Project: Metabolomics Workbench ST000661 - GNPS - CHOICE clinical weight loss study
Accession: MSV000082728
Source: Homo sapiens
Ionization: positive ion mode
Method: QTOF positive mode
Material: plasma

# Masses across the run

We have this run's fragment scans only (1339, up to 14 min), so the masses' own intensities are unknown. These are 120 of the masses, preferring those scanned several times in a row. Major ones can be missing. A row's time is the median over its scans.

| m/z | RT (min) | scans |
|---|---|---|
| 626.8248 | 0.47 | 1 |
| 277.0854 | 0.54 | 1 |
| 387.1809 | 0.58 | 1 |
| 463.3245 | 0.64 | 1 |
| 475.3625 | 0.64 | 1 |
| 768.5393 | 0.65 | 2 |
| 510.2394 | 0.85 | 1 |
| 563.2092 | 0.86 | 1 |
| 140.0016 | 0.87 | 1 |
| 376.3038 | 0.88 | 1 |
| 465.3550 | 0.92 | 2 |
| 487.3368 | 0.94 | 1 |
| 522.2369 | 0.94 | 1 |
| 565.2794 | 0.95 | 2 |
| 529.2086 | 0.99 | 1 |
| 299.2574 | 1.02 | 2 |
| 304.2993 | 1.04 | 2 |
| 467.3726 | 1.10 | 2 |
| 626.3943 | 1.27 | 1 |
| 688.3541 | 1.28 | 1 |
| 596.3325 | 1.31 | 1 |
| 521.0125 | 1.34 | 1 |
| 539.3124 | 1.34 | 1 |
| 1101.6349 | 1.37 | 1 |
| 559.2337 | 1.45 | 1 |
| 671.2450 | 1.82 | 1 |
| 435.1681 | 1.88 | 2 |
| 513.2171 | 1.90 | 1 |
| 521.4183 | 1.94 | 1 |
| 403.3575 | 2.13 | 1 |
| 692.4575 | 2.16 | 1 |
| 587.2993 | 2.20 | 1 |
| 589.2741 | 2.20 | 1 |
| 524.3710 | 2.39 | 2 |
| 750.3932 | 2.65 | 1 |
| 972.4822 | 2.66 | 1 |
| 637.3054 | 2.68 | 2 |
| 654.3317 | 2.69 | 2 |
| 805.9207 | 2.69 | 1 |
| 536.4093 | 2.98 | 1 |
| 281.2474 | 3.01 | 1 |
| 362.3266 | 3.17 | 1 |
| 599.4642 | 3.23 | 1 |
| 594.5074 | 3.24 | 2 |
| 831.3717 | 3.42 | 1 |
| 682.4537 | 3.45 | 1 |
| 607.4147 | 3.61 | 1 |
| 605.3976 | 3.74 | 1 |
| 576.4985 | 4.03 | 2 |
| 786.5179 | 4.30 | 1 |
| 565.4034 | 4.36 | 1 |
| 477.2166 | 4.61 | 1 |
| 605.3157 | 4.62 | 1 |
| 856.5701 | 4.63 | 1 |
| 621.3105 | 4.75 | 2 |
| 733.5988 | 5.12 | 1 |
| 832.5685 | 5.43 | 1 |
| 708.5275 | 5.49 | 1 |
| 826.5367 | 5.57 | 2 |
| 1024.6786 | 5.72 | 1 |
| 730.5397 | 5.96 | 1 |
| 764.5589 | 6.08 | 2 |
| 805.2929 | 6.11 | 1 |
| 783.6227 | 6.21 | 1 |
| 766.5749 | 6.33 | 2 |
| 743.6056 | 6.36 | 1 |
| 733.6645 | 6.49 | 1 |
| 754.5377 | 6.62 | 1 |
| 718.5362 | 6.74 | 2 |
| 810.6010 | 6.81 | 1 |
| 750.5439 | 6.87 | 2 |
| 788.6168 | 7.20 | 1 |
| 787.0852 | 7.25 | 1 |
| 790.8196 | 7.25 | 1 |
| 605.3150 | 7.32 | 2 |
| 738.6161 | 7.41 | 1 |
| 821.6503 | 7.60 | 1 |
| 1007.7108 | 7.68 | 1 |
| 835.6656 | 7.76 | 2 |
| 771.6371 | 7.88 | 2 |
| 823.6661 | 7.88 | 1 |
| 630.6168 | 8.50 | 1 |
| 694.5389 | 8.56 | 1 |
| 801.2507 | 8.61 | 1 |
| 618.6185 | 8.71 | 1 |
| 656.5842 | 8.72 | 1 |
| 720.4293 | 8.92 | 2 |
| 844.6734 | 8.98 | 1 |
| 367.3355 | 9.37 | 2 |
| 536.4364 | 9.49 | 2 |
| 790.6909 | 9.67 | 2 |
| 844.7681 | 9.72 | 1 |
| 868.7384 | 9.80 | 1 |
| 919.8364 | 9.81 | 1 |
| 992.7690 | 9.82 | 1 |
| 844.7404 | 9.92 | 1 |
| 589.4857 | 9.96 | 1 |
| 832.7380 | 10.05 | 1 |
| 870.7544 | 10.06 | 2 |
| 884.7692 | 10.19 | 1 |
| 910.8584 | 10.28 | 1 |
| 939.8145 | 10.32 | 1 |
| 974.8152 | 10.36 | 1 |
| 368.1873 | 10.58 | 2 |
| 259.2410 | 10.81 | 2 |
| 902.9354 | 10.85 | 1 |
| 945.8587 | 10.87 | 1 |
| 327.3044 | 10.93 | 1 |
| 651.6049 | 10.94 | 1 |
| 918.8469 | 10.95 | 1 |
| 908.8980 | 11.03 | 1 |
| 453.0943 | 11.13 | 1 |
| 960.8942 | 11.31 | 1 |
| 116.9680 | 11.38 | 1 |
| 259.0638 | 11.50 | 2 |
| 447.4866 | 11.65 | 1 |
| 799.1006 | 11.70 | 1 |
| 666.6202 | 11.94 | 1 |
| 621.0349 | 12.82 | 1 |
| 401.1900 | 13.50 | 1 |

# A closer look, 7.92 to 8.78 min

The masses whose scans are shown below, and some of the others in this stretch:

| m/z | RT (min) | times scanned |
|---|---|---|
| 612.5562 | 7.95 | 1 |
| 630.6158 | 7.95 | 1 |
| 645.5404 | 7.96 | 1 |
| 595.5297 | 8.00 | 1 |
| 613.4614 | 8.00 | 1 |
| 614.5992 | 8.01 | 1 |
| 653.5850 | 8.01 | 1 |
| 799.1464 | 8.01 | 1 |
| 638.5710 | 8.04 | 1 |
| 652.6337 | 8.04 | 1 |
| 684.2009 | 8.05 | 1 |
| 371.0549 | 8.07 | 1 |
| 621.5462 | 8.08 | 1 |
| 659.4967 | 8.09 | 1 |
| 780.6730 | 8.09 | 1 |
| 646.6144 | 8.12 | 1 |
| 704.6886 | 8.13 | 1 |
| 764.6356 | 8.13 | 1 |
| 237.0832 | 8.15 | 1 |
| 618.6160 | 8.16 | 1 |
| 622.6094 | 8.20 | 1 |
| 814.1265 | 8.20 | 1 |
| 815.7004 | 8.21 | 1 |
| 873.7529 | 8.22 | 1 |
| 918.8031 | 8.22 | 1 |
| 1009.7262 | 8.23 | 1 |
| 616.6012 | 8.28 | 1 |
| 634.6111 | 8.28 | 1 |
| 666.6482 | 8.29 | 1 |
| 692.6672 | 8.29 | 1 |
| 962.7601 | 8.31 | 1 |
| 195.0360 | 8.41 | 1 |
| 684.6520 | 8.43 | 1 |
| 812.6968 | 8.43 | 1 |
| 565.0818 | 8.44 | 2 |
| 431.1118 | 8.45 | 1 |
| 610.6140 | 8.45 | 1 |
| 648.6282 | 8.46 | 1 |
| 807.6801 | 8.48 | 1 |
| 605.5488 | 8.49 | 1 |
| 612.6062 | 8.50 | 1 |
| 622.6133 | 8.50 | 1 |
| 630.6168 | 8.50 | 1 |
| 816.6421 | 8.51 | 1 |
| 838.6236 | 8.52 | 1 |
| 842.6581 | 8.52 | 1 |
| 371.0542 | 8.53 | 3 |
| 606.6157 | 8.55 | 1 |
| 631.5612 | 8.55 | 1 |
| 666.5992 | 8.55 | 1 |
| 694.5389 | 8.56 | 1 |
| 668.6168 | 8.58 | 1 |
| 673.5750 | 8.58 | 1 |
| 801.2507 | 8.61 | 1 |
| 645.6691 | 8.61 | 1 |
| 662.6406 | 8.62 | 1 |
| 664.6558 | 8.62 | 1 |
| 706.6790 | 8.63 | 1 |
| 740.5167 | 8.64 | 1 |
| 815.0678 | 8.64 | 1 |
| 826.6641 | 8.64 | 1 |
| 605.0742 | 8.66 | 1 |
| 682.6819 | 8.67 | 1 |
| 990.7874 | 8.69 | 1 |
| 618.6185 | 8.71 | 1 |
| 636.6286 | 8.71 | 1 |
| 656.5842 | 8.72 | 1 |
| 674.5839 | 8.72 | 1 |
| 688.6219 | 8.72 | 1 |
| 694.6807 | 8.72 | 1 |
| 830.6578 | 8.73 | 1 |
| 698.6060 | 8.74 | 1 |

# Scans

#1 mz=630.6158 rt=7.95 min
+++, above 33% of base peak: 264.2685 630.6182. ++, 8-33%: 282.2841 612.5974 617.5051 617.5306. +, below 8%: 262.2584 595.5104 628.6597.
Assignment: The ion is C42H80NO2+. A better scan would help confirm this.

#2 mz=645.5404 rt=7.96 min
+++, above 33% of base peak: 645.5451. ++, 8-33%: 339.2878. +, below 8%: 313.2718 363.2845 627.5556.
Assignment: Tentative composition C39H74NaO5+. Confidence 0.54.
Fragment ions: m/z 339.2878 C19H40NaO3+ | m/z 645.5451 C39H74NaO5+ precursor

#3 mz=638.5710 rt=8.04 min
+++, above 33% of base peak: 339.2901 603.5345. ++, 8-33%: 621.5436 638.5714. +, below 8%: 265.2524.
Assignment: diacylglycerol; DG 18:1_18:1; C39H72O5; [M+NH4]+.
Fragment ions: m/z 339.2901 C21H39O3+ | m/z 603.5345 C39H71O4+ loss of H2O + NH3 | m/z 621.5436 C39H73O5+ loss of NH3 | m/z 638.5714 C39H76NO5+ precursor

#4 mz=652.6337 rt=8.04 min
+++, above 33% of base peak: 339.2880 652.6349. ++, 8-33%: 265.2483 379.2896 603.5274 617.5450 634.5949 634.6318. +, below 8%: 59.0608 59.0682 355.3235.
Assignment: Likely inorganic or metal-containing ion. A better scan would help confirm this. Confidence 0.78.

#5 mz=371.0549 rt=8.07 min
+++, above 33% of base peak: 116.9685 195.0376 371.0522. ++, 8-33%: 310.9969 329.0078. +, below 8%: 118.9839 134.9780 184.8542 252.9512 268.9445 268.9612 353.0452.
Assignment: Likely metal adduct ion. Confidence 0.78.

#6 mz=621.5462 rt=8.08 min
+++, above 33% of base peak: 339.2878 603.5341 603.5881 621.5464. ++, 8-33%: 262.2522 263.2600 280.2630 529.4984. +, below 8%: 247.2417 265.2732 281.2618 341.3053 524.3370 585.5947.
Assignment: Appears at about the same time as scan 3, and the two masses fit one molecule, C39H72O5, as [M+NH4]+ there and [M+H]+ here. That would make the ion C39H73O5+.

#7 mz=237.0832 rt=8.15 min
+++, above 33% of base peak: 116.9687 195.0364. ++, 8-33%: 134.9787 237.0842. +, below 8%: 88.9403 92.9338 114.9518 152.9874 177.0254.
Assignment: Likely inorganic or metal-containing ion. Confidence 0.93.

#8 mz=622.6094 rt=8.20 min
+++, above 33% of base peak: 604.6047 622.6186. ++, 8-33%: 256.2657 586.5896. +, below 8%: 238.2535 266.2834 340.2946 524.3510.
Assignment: Neutral losses: 2 H2O to 586.5896. Formula candidates: C40H80NO3+, score 0.41. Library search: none.

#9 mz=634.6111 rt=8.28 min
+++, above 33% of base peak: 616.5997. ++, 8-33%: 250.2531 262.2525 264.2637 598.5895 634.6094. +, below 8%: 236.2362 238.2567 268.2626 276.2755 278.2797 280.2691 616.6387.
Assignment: The ion is C41H80NO3+. A better scan would help confirm this.

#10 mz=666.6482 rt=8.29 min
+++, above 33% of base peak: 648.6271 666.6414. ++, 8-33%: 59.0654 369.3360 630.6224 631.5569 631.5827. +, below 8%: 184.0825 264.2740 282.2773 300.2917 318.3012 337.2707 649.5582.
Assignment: Likely inorganic or metal-containing ion. A better scan would help confirm this. Confidence 0.78.

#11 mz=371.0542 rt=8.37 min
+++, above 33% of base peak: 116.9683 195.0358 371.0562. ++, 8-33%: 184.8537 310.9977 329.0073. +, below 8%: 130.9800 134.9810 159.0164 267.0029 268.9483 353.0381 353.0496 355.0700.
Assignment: Likely metal adduct ion. Confidence 0.78.

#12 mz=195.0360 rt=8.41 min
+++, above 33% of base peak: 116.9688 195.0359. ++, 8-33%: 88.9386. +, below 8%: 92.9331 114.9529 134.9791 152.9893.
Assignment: Likely inorganic or metal-containing ion. Confidence 0.80.

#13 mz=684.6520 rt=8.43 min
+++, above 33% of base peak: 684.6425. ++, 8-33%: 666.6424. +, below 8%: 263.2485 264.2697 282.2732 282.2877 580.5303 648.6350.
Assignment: Neutral losses: H2O to 666.6424. Formula candidates: C42H86NO5+, score 0.79. If right, neutral C42H85NO5, [M+H]+. If C42H86NO5+: assigned ions: 666.6424 C42H84NO4+, 264.2697 C18H34N+. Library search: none.

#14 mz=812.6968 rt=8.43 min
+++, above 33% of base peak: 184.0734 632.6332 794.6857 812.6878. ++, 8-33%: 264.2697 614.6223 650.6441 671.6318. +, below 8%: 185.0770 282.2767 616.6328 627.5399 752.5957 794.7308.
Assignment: Neutral losses: H2O to 794.6857, C6H10O5 to 650.6441, C6H12O6 to 632.6332. No formula scored well. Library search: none.

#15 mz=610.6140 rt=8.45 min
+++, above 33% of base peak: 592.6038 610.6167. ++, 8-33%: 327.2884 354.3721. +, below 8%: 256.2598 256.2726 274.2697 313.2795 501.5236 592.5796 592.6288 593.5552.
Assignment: A weak lead: Cer 39:0;O2, C39H79NO3, [M+H]+. A better scan would help confirm this. Confidence 0.56.
Fragment ions: m/z 327.2884 C20H39O3+ | m/z 354.3721 C23H48NO+ | m/z 592.6038 C39H78NO2+ loss of H2O | m/z 610.6167 C39H80NO3+ precursor

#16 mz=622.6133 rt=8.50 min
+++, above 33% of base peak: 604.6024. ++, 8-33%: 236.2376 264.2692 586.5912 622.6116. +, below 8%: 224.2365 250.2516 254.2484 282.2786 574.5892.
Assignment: A weak lead: Cer 40:1;O2, C40H79NO3, [M+H]+. Confidence 0.56.
Fragment ions: m/z 236.2376 C16H30N+ | m/z 254.2484 C16H32NO+ | m/z 264.2692 C18H34N+ | m/z 586.5912 C40H76NO+ loss of 2 H2O | m/z 604.6024 C40H78NO2+ loss of H2O | m/z 622.6116 C40H80NO3+ precursor

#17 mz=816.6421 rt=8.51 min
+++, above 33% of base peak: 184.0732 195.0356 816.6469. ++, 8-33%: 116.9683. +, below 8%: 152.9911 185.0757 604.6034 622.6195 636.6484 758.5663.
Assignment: Ion C46H91NO8P+, likely [M+H]+ of C46H90NO8P; structure open. Confidence 0.84. Class: Glycerophospholipids. A better scan would help confirm this.
Fragment ions: m/z 184.0732 C5H15NO4P+ | m/z 604.6034 C40H78NO2+ | m/z 758.5663 C42H81NO8P+ loss of C4H10 | m/z 816.6469 C46H91NO8P+ precursor

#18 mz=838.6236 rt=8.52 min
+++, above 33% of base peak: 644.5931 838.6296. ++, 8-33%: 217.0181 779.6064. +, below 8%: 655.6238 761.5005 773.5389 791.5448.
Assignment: Appears at about the same time as scan 17, and the two masses fit one molecule, C46H90NO8P, as [M+H]+ there and [M+Na]+ here. Likely the lipid PC 38:1 (C46H90NO8P, [M+Na]+). This ion alone may not settle the call. Confidence 0.71.

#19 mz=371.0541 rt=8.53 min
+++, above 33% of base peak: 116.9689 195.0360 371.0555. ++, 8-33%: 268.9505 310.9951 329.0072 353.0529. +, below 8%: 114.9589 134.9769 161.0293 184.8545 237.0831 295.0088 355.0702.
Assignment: Likely metal adduct ion. Confidence 0.78.

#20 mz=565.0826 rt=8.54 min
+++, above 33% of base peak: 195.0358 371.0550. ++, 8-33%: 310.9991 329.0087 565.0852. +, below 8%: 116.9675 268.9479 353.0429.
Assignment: Formula candidates: C27H22N2O8PS+, score 0.12. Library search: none.

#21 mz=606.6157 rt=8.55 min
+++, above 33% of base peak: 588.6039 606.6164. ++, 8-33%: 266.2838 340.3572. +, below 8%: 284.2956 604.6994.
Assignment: The ion is C40H80NO2+. Confidence 1.00. Class: Sphingolipids.
Fragment ions: m/z 266.2838 C18H36N+ | m/z 284.2956 C18H38NO+ | m/z 340.3572 C22H46NO+ | m/z 606.6164 C40H80NO2+ precursor
Possible structures for C40H79NO2 [M+H]+ (probability): N-[(E,2S,3R)-3-hydroxyoctadec-4-en-2-yl]docosanamide, CCCCCCCCCCCCCC=CC(O)C(C)NC(=O)CCCCCCCCCCCCCCCCCCCCC (43%) | CCCCCCCCCCCCCC=CC(O)CCNC(=O)CCCCCCCCCCCCCCCCCCCCC (in silico) (3%) | CCCCCCCCCCCCCC=CCC(CO)NC(=O)CCCCCCCCCCCCCCCCCCCCC (in silico) (3%) | other (51%)

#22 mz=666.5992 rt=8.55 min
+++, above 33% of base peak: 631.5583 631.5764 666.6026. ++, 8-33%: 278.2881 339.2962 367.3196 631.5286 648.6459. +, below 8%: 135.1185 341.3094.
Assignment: Tentative composition C41H80NO5+. A better scan would help confirm this.

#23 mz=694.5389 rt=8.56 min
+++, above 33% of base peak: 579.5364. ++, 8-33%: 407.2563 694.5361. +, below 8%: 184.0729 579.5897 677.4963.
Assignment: The ion is C37H77NO8P+.

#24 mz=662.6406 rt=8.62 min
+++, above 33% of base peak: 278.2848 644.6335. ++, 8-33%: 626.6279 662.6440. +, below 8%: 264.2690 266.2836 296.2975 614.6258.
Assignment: A weak lead: Cer 43:2;O2, C43H83NO3, [M+H]+. Confidence 0.59.
Fragment ions: m/z 264.2690 C18H34N+ | m/z 266.2836 C18H36N+ | m/z 278.2848 C19H36N+ | m/z 614.6258 C42H80NO+ loss of CH4O2 | m/z 644.6335 C43H82NO2+ loss of H2O | m/z 662.6440 C43H84NO3+ precursor

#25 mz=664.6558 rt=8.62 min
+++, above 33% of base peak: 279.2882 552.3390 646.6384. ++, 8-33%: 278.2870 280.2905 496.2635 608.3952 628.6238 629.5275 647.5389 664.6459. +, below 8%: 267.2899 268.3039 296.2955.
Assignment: Tentative composition C43H86NO3+. A better scan would help confirm this.

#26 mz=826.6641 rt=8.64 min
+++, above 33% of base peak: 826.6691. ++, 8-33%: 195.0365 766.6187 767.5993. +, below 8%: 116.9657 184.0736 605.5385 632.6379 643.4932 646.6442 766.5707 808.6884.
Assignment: The ion is C46H94NNaO7P+. Confidence 0.93. Class: Glycerophospholipids. This ion alone may not settle the call.

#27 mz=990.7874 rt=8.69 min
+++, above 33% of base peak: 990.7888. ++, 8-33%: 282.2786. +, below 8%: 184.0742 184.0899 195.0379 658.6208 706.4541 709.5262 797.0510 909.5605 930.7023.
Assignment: Ion C59H109NO8P+, likely [M+H]+ of C59H108NO8P; structure open. Confidence 0.72. Class: Glycerophospholipids.
Fragment ions: m/z 184.0742 C5H15NO4P+ | m/z 282.2786 C18H36NO+ | m/z 706.4541 C40H67O8P+• | m/z 990.7888 C59H109NO8P+ precursor

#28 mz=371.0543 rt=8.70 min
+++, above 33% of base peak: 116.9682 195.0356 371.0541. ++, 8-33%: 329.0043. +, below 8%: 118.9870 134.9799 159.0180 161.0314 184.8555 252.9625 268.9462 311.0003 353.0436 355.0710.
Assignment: Likely metal adduct ion. Confidence 0.78.

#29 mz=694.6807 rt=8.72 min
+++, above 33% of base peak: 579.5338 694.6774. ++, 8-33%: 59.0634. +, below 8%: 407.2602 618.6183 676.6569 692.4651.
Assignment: Likely inorganic or metal-containing ion. Confidence 0.80.

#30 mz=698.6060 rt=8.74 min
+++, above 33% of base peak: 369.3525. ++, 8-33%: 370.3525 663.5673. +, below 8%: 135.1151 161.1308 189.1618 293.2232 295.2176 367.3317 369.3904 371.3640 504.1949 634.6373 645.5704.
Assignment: Ion C45H80NO4+, likely [M+NH4]+ of C45H76O4; structure open. Confidence 0.91. Class: Steroids and steroid derivatives. A better scan would help confirm this.
Fragment ions: m/z 369.3525 C27H45+

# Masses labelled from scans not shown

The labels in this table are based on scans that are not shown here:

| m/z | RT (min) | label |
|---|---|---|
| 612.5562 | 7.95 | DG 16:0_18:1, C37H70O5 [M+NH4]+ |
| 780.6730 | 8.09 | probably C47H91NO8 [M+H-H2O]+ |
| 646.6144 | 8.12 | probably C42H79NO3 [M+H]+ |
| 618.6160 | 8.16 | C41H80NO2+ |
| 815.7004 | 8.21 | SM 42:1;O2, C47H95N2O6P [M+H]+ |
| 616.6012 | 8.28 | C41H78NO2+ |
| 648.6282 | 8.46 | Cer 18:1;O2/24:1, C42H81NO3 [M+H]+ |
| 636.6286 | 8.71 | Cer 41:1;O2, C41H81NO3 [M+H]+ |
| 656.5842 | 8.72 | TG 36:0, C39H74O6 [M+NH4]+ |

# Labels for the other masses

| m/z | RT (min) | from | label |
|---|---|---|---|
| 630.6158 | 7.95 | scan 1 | probably C42H80NO2+ |
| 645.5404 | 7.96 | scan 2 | tentatively C39H74NaO5+ |
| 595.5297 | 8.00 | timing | probably [M+H]+ of the molecule that gives 612.5562 (DG 16:0_18:1) |
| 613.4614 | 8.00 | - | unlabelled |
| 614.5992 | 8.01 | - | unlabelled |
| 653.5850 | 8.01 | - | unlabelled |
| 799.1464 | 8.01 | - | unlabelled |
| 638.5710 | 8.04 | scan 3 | DG 18:1_18:1, C39H72O5 [M+NH4]+ |
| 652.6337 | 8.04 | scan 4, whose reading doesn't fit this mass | unlabelled |
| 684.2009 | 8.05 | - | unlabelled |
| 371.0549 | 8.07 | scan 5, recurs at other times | probably a metal adduct ion (perhaps background, or a peak's tail) |
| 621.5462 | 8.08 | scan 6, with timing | probably [M+H]+ of the molecule that gives 638.5710 (DG 18:1_18:1) |
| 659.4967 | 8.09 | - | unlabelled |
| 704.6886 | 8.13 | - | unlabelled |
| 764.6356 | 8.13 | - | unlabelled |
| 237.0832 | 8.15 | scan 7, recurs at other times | probably an inorganic or metal-containing ion (perhaps background, or a peak's tail) |
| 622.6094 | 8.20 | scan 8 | unlabelled |
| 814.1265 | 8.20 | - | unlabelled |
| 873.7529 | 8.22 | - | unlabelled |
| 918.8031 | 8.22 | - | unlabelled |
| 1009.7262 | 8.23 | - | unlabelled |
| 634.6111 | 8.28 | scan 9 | probably C41H80NO3+ |
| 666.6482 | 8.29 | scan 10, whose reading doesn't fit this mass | unlabelled |
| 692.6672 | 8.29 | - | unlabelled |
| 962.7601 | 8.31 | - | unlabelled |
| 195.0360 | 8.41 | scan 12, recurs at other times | probably an inorganic or metal-containing ion (perhaps background, or a peak's tail) |
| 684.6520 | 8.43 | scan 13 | unlabelled |
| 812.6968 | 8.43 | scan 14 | unlabelled |
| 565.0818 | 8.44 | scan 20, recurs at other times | unlabelled (perhaps background, or a peak's tail) |
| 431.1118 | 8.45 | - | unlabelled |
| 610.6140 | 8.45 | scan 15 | tentatively Cer 39:0;O2, C39H79NO3 [M+H]+ |
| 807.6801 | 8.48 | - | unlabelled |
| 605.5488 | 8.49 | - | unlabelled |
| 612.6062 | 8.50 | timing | probably [M+H-2H2O]+ of the molecule that gives 648.6282 (Cer 18:1;O2/24:1) |
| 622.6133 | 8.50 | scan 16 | tentatively Cer 40:1;O2, C40H79NO3 [M+H]+ |
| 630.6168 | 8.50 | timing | probably [M+H-H2O]+ of the molecule that gives 648.6282 (Cer 18:1;O2/24:1) |
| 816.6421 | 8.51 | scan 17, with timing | probably [M+H]+ of the molecule that gives 838.6236 (likely PC 38:1) |
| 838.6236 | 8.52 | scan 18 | likely PC 38:1, C46H90NO8P [M+Na]+ |
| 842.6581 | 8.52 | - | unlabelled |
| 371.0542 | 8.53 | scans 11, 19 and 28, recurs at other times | probably a metal adduct ion (perhaps background, or a peak's tail) |
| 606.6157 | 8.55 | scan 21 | C40H80NO2+ |
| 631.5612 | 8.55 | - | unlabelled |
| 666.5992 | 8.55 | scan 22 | tentatively C41H80NO5+ |
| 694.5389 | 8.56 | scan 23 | probably C37H77NO8P+ |
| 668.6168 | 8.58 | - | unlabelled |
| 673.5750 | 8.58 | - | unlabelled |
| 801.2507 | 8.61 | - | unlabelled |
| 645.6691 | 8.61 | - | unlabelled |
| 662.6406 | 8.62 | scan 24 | tentatively Cer 43:2;O2, C43H83NO3 [M+H]+ |
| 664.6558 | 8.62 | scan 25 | tentatively C43H86NO3+ |
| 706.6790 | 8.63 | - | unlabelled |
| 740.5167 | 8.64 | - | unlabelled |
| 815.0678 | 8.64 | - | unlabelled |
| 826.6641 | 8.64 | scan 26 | probably C46H94NNaO7P+ |
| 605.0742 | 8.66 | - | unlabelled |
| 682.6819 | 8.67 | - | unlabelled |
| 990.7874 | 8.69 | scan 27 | probably C59H108NO8P [M+H]+ |
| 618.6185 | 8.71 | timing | probably [M+H-H2O]+ of the molecule that gives 636.6286 (Cer 41:1;O2) |
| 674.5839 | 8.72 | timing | probably [M+K]+ of the molecule that gives 636.6286 (Cer 41:1;O2) |
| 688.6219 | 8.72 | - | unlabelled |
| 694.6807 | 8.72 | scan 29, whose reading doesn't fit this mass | unlabelled |
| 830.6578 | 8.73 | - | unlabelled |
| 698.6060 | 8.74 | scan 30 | probably C45H76O4 [M+NH4]+ |

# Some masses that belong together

- At 7.95 min, 2 masses probably come from one molecule, DG 16:0_18:1 (C37H70O5): 612.5562 [M+NH4]+ and 595.5297 [M+H]+.
- At 8.04 min, 2 masses probably come from one molecule, DG 18:1_18:1 (C39H72O5): 638.5710 [M+NH4]+ and 621.5462 [M+H]+.
- At 8.46 min, 3 masses probably come from one molecule, Cer 18:1;O2/24:1 (C42H81NO3): 648.6282 [M+H]+, 630.6168 [M+H-H2O]+ and 612.6062 [M+H-2H2O]+.
- At 8.52 min, 2 masses probably come from one molecule, likely PC 38:1 (C46H90NO8P): 838.6236 [M+Na]+ and 816.6421 [M+H]+.
- At 8.71 min, 3 masses probably come from one molecule, Cer 41:1;O2 (C41H81NO3): 636.6286 [M+H]+, 674.5839 [M+K]+ and 618.6185 [M+H-H2O]+.